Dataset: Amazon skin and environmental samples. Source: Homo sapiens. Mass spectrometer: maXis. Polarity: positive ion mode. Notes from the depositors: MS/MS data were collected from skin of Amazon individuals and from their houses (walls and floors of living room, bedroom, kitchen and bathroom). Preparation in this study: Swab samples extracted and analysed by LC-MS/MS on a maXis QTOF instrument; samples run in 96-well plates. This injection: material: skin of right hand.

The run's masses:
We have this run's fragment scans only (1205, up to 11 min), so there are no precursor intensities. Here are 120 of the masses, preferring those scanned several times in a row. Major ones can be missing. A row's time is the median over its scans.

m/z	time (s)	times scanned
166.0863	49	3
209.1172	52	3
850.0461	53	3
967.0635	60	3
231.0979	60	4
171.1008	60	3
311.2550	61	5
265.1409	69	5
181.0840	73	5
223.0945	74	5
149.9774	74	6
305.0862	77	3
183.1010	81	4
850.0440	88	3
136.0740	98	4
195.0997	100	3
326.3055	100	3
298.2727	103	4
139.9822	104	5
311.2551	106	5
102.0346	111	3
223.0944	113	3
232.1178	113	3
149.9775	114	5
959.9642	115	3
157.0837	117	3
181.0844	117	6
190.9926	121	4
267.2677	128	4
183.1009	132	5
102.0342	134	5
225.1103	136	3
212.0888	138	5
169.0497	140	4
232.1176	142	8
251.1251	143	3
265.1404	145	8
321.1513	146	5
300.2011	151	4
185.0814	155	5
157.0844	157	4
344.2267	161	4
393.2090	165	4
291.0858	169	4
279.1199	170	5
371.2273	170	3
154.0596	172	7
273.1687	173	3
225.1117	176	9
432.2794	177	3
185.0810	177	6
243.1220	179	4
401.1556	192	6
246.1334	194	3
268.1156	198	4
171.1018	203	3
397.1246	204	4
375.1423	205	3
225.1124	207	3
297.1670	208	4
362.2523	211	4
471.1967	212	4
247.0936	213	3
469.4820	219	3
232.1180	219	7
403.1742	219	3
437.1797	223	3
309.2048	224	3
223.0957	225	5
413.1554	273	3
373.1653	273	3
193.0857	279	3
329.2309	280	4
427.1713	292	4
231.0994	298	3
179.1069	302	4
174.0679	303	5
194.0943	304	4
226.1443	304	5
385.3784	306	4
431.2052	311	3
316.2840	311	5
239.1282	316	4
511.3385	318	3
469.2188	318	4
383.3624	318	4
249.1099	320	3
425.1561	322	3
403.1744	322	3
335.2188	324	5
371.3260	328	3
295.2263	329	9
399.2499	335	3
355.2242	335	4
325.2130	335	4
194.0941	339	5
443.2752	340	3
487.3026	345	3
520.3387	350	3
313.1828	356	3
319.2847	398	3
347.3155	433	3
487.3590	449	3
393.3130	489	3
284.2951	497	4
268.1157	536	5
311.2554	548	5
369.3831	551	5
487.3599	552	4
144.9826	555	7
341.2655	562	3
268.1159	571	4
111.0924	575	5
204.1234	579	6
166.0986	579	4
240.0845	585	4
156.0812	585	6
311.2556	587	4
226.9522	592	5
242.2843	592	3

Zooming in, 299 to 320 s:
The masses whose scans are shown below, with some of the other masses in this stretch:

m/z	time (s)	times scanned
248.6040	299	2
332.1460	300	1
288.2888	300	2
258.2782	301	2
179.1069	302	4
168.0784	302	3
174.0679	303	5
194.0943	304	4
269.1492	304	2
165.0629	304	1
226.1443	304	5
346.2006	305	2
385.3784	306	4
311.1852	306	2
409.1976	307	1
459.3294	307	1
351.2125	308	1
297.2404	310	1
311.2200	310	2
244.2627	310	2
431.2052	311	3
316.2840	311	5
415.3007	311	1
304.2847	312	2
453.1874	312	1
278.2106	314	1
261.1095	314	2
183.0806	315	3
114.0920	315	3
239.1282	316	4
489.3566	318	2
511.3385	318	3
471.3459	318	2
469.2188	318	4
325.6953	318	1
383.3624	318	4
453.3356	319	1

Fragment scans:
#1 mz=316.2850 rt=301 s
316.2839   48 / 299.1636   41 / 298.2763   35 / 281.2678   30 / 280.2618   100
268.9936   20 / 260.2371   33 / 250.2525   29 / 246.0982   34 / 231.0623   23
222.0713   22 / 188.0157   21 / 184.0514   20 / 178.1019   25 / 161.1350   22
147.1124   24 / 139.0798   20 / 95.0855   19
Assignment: Composition C18H38NO3+; not identified further. Some main peaks are unassigned, so the spectrum may be mixed.

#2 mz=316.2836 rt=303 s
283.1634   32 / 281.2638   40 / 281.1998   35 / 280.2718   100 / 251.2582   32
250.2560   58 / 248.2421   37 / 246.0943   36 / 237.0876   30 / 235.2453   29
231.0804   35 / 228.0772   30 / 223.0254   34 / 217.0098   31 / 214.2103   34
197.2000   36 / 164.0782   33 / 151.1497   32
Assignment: Ion formula probably C18H38NO3+. A better scan would help confirm this. Some main peaks are unassigned, so the spectrum may be mixed.

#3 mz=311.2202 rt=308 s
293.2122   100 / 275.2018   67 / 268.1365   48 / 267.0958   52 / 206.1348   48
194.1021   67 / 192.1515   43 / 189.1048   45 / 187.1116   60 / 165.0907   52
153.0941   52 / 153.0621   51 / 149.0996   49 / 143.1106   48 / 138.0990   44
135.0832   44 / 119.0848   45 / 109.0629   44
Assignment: Ion formula probably C18H31O4+. A better scan would help confirm this. Some main peaks are unassigned, so the spectrum may be mixed.

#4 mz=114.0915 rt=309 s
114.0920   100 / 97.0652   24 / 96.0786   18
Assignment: Composition C6H12NO+; not identified further. A better scan would help confirm this. (p = 0.97).
Fragment ions:
  m/z 97.0652 C6H9O+ loss of NH3
  m/z 114.0920 precursor

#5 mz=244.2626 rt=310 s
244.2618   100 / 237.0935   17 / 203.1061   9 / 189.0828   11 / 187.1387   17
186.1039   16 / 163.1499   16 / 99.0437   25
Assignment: Ion formula probably C15H34NO+. A better scan would help confirm this.

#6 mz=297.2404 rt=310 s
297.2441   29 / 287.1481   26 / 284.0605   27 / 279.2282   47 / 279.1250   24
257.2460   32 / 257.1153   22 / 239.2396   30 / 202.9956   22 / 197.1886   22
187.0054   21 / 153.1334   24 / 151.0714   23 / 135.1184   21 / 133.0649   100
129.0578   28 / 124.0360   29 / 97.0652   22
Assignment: Precursor loses H2O to 279.2282. Fragments with one fitting formula: 97.0652 C6H9O+.

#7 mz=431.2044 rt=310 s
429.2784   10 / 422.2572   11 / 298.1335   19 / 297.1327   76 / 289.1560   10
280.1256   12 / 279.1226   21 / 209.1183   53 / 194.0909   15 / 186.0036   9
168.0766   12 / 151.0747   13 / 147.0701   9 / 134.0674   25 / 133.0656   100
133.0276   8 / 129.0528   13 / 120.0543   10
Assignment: Ion formula probably C24H31O7+. A better scan would help confirm this. (p = 0.63).
Fragment ions:
  m/z 133.0276 C8H5O2+
  m/z 133.0656 C9H9O+
  m/z 151.0747 C9H11O2+
  m/z 209.1183 C12H17O3+
  m/z 279.1226 C15H19O5+
  m/z 280.1256 C22H16+•
  m/z 297.1327 C15H21O6+

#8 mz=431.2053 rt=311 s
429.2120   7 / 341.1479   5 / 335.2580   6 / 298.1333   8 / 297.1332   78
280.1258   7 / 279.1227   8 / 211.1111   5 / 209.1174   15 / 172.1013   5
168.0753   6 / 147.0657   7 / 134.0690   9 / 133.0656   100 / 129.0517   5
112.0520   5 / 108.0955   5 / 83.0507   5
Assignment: Ion formula probably C24H31O7+. A better scan would help confirm this. (p = 0.69).
Fragment ions:
  m/z 133.0656 C9H9O+
  m/z 147.0657 C6H11O4+
  m/z 209.1174 C12H17O3+
  m/z 211.1111 C15H15O+
  m/z 279.1227 C15H19O5+
  m/z 297.1332 C15H21O6+

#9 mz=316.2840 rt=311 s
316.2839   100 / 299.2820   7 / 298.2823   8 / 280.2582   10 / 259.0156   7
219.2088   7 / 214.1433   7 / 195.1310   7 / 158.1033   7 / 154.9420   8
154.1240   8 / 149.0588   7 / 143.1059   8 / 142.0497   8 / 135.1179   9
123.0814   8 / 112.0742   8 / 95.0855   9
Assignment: Ion formula probably C18H38NO3+. A better scan would help confirm this.

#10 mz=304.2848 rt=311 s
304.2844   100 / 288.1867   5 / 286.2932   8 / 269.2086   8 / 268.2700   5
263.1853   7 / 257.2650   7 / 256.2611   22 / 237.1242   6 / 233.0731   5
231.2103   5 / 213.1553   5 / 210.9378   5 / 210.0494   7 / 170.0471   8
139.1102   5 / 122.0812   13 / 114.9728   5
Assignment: Ion formula probably C17H38NO3+.

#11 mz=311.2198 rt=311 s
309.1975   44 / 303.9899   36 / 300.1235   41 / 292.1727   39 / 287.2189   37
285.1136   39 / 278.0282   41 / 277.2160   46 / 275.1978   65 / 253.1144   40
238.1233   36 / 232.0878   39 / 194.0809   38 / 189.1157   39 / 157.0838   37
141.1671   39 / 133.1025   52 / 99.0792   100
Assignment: Ion formula probably C18H31O4+. A better scan would help confirm this. Some main peaks are unassigned, so the spectrum may be mixed.

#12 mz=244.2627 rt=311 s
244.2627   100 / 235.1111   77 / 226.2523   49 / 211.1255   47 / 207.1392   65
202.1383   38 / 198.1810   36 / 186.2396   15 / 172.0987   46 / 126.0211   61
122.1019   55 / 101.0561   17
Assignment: Ion formula probably C15H34NO+. A better scan would help confirm this. Some main peaks are unassigned, so the spectrum may be mixed.

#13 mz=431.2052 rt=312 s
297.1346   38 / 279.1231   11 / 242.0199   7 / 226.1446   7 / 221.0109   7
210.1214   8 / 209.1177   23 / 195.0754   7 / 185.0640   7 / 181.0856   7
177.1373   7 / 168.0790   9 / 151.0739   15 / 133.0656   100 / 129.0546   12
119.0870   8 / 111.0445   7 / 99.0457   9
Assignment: Ion formula probably C24H31O7+. A better scan would help confirm this. (p = 0.71).
Fragment ions:
  m/z 111.0445 C6H7O2+
  m/z 129.0546 C6H9O3+
  m/z 133.0656 C9H9O+
  m/z 181.0856 C10H13O3+
  m/z 209.1177 C12H17O3+
  m/z 279.1231 C15H19O5+
  m/z 297.1346 C15H21O6+

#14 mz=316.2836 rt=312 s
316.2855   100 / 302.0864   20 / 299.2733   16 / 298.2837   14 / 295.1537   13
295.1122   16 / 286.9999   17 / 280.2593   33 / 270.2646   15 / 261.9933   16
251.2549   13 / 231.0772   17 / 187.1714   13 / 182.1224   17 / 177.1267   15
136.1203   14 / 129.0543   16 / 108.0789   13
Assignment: Ion formula probably C18H38NO3+. A better scan would help confirm this. Some main peaks are unassigned, so the spectrum may be mixed.

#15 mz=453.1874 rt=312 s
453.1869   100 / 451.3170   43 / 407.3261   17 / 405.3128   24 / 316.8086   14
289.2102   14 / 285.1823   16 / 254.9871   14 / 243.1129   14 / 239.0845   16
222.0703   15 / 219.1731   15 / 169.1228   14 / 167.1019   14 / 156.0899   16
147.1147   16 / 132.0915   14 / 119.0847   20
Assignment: Fragments with one fitting formula: 169.1228 C10H17O2+, 119.0847 C9H11+.

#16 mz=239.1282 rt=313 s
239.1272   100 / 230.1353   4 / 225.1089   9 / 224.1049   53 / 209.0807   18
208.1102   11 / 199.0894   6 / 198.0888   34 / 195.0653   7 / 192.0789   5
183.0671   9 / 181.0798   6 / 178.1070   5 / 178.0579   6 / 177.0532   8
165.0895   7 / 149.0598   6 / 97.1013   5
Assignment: Tentatively Allyltetramethoxybenzene, C=CCc1cc(OC)c(OC)c(OC)c1OC (C13H18O4, [M+H]+). (p = 0.62).
Fragment ions:
  m/z 97.1013 C7H13+
  m/z 149.0598 C9H9O2+ loss of C4H10O2
  m/z 195.0653 C10H11O4+ loss of C3H8
  m/z 198.0888 C10H14O4+•
  m/z 208.1102 C12H16O3+•
  m/z 209.0807 C11H13O4+ loss of C2H6
  m/z 224.1049 C12H16O4+•
  m/z 239.1272 precursor
Chance of each structure for C13H18O4 [M+H]+:
  Allyltetramethoxybenzene, C=CCc1cc(OC)c(OC)c(OC)c1OC 62%
  C=CCc1c(OC)cc(OC)c(OC)c1OC (in silico) 3%
  not listed 35%

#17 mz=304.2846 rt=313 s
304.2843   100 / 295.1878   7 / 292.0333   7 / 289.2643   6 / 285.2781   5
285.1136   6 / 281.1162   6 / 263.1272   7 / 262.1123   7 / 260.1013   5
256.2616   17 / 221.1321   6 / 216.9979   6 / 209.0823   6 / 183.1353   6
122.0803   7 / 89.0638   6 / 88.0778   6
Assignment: Ion formula probably C17H38NO3+.

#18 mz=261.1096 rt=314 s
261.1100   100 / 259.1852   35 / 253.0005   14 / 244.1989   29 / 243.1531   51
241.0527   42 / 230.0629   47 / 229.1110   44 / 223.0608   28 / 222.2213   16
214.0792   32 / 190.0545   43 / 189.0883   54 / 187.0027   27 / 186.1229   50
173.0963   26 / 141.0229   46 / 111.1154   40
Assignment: Appears at about the same time as scan 16, and together they fit one molecule, C13H18O4, as [M+H]+ there and [M+Na]+ here. That would make the ion C13H18NaO4+.

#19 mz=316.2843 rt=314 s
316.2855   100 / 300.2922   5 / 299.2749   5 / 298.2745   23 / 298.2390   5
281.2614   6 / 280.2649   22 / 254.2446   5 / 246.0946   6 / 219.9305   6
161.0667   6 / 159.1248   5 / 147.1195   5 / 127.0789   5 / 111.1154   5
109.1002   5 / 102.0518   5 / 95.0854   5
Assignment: Ion formula probably C18H38NO3+.

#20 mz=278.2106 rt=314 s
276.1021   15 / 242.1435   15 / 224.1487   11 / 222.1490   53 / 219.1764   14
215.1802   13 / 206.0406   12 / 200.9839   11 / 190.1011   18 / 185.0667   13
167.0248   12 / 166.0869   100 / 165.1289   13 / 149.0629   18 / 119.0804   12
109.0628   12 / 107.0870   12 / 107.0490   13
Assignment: Ion formula probably C17H28NO2+.

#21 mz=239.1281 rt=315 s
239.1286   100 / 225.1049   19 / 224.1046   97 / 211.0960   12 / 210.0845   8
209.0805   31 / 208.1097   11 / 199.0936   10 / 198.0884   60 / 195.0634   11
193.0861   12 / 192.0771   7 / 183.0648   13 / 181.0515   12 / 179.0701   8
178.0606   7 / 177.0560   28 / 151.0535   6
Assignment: Ion C13H19O4+, likely [M+H]+ of C13H18O4; structure open. (p = 0.96).
Fragment ions:
  m/z 151.0535 C12H7+
  m/z 179.0701 C10H11O3+ loss of C3H8O
  m/z 183.0648 C9H11O4+ loss of C4H8
  m/z 193.0861 C11H13O3+ loss of C2H6O
  m/z 198.0884 C10H14O4+•
  m/z 208.1097 C12H16O3+•
  m/z 209.0805 C11H13O4+ loss of C2H6
  m/z 211.0960 C11H15O4+ loss of C2H4
  m/z 224.1046 C12H16O4+•
  m/z 239.1286 precursor
Chance of each structure for C13H18O4 [M+H]+:
  Allyltetramethoxybenzene, C=CCc1cc(OC)c(OC)c(OC)c1OC 37%
  not listed 63%

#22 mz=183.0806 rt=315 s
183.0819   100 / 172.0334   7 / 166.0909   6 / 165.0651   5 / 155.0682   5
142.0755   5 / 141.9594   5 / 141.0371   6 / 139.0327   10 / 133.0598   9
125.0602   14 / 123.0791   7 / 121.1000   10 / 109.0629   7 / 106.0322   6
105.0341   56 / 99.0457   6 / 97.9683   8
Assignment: Ion C13H11O+, likely [M+H]+ of C13H10O; structure open.

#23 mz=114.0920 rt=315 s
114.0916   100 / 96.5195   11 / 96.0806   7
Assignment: Composition C6H12NO+; not identified further. A better scan would help confirm this.

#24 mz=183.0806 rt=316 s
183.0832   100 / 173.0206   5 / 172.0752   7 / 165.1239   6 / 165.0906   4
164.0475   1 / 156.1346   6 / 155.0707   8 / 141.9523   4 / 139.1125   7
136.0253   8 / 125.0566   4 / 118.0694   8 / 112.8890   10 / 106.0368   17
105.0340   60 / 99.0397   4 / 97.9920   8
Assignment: Precursor loses C6H6 to 105.0340. Candidate ion formulas, none certain: C13H11O+, score 0.11.

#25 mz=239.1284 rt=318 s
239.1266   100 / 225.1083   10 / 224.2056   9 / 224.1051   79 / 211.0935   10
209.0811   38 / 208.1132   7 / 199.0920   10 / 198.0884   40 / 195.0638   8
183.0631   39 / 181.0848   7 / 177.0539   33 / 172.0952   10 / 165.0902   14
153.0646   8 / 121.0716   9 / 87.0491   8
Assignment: Ion C13H19O4+, likely [M+H]+ of C13H18O4; structure open. (p = 0.90). Class: Phenol ethers.
Fragment ions:
  m/z 165.0902 C10H13O2+ loss of C3H6O2
  m/z 177.0539 C10H9O3+
  m/z 181.0848 C10H13O3+ loss of C3H6O
  m/z 198.0884 C10H14O4+•
  m/z 209.0811 C11H13O4+ loss of C2H6
  m/z 224.1051 C12H16O4+•
  m/z 239.1266 precursor
Chance of each structure for C13H18O4 [M+H]+:
  Allyltetramethoxybenzene, C=CCc1cc(OC)c(OC)c(OC)c1OC 50%
  3,4,5-trimethoxy-2-(2-methylprop-1-enyl)phenol, COc1cc(O)c(C=C(C)C)c(OC)c1OC 13%
  1,2,3,4-tetramethoxy-5-prop-1-enylbenzene, CC=Cc1cc(OC)c(OC)c(OC)c1OC 5%
  not listed 32%

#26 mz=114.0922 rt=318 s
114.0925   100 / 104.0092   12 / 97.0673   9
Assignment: Composition C6H12NO+; not identified further. A better scan would help confirm this.

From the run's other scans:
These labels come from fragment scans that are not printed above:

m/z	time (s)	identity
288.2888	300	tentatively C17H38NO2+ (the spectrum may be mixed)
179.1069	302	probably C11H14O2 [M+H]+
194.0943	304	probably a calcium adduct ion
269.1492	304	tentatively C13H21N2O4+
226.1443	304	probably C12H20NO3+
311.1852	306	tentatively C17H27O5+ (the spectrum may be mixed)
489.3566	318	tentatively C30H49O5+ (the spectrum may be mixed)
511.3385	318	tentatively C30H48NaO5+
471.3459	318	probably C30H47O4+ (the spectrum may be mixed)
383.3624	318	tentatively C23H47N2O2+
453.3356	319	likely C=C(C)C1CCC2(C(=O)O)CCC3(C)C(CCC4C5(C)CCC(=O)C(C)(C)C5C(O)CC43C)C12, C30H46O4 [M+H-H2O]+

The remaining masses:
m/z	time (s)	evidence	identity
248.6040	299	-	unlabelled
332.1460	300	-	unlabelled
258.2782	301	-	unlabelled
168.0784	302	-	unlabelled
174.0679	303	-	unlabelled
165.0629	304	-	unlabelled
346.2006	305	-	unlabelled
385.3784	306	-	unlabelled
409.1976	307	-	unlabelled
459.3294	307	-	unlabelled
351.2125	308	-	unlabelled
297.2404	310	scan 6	unlabelled
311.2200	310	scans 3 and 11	tentatively C18H31O4+ (the spectrum may be mixed)
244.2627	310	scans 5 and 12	tentatively C15H34NO+
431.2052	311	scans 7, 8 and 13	tentatively C24H31O7+
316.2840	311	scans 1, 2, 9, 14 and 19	probably C18H38NO3+ (the spectrum may be mixed)
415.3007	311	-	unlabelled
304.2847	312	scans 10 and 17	tentatively C17H38NO3+
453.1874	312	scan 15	unlabelled
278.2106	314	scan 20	tentatively C17H28NO2+
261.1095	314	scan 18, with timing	probably [M+Na]+ of the molecule that gives 239.1282 (tentatively Allyltetramethoxybenzene)
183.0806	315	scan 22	probably C13H10O [M+H]+
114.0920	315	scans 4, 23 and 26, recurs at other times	probably C6H12NO+ (perhaps background, or a peak's tail)
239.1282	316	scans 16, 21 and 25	tentatively Allyltetramethoxybenzene, C13H18O4 [M+H]+
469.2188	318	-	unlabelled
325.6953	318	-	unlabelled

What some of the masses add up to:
- At 316 s, 2 masses probably come from one molecule, tentatively Allyltetramethoxybenzene (C13H18O4): 239.1282 [M+H]+ and 261.1095 [M+Na]+.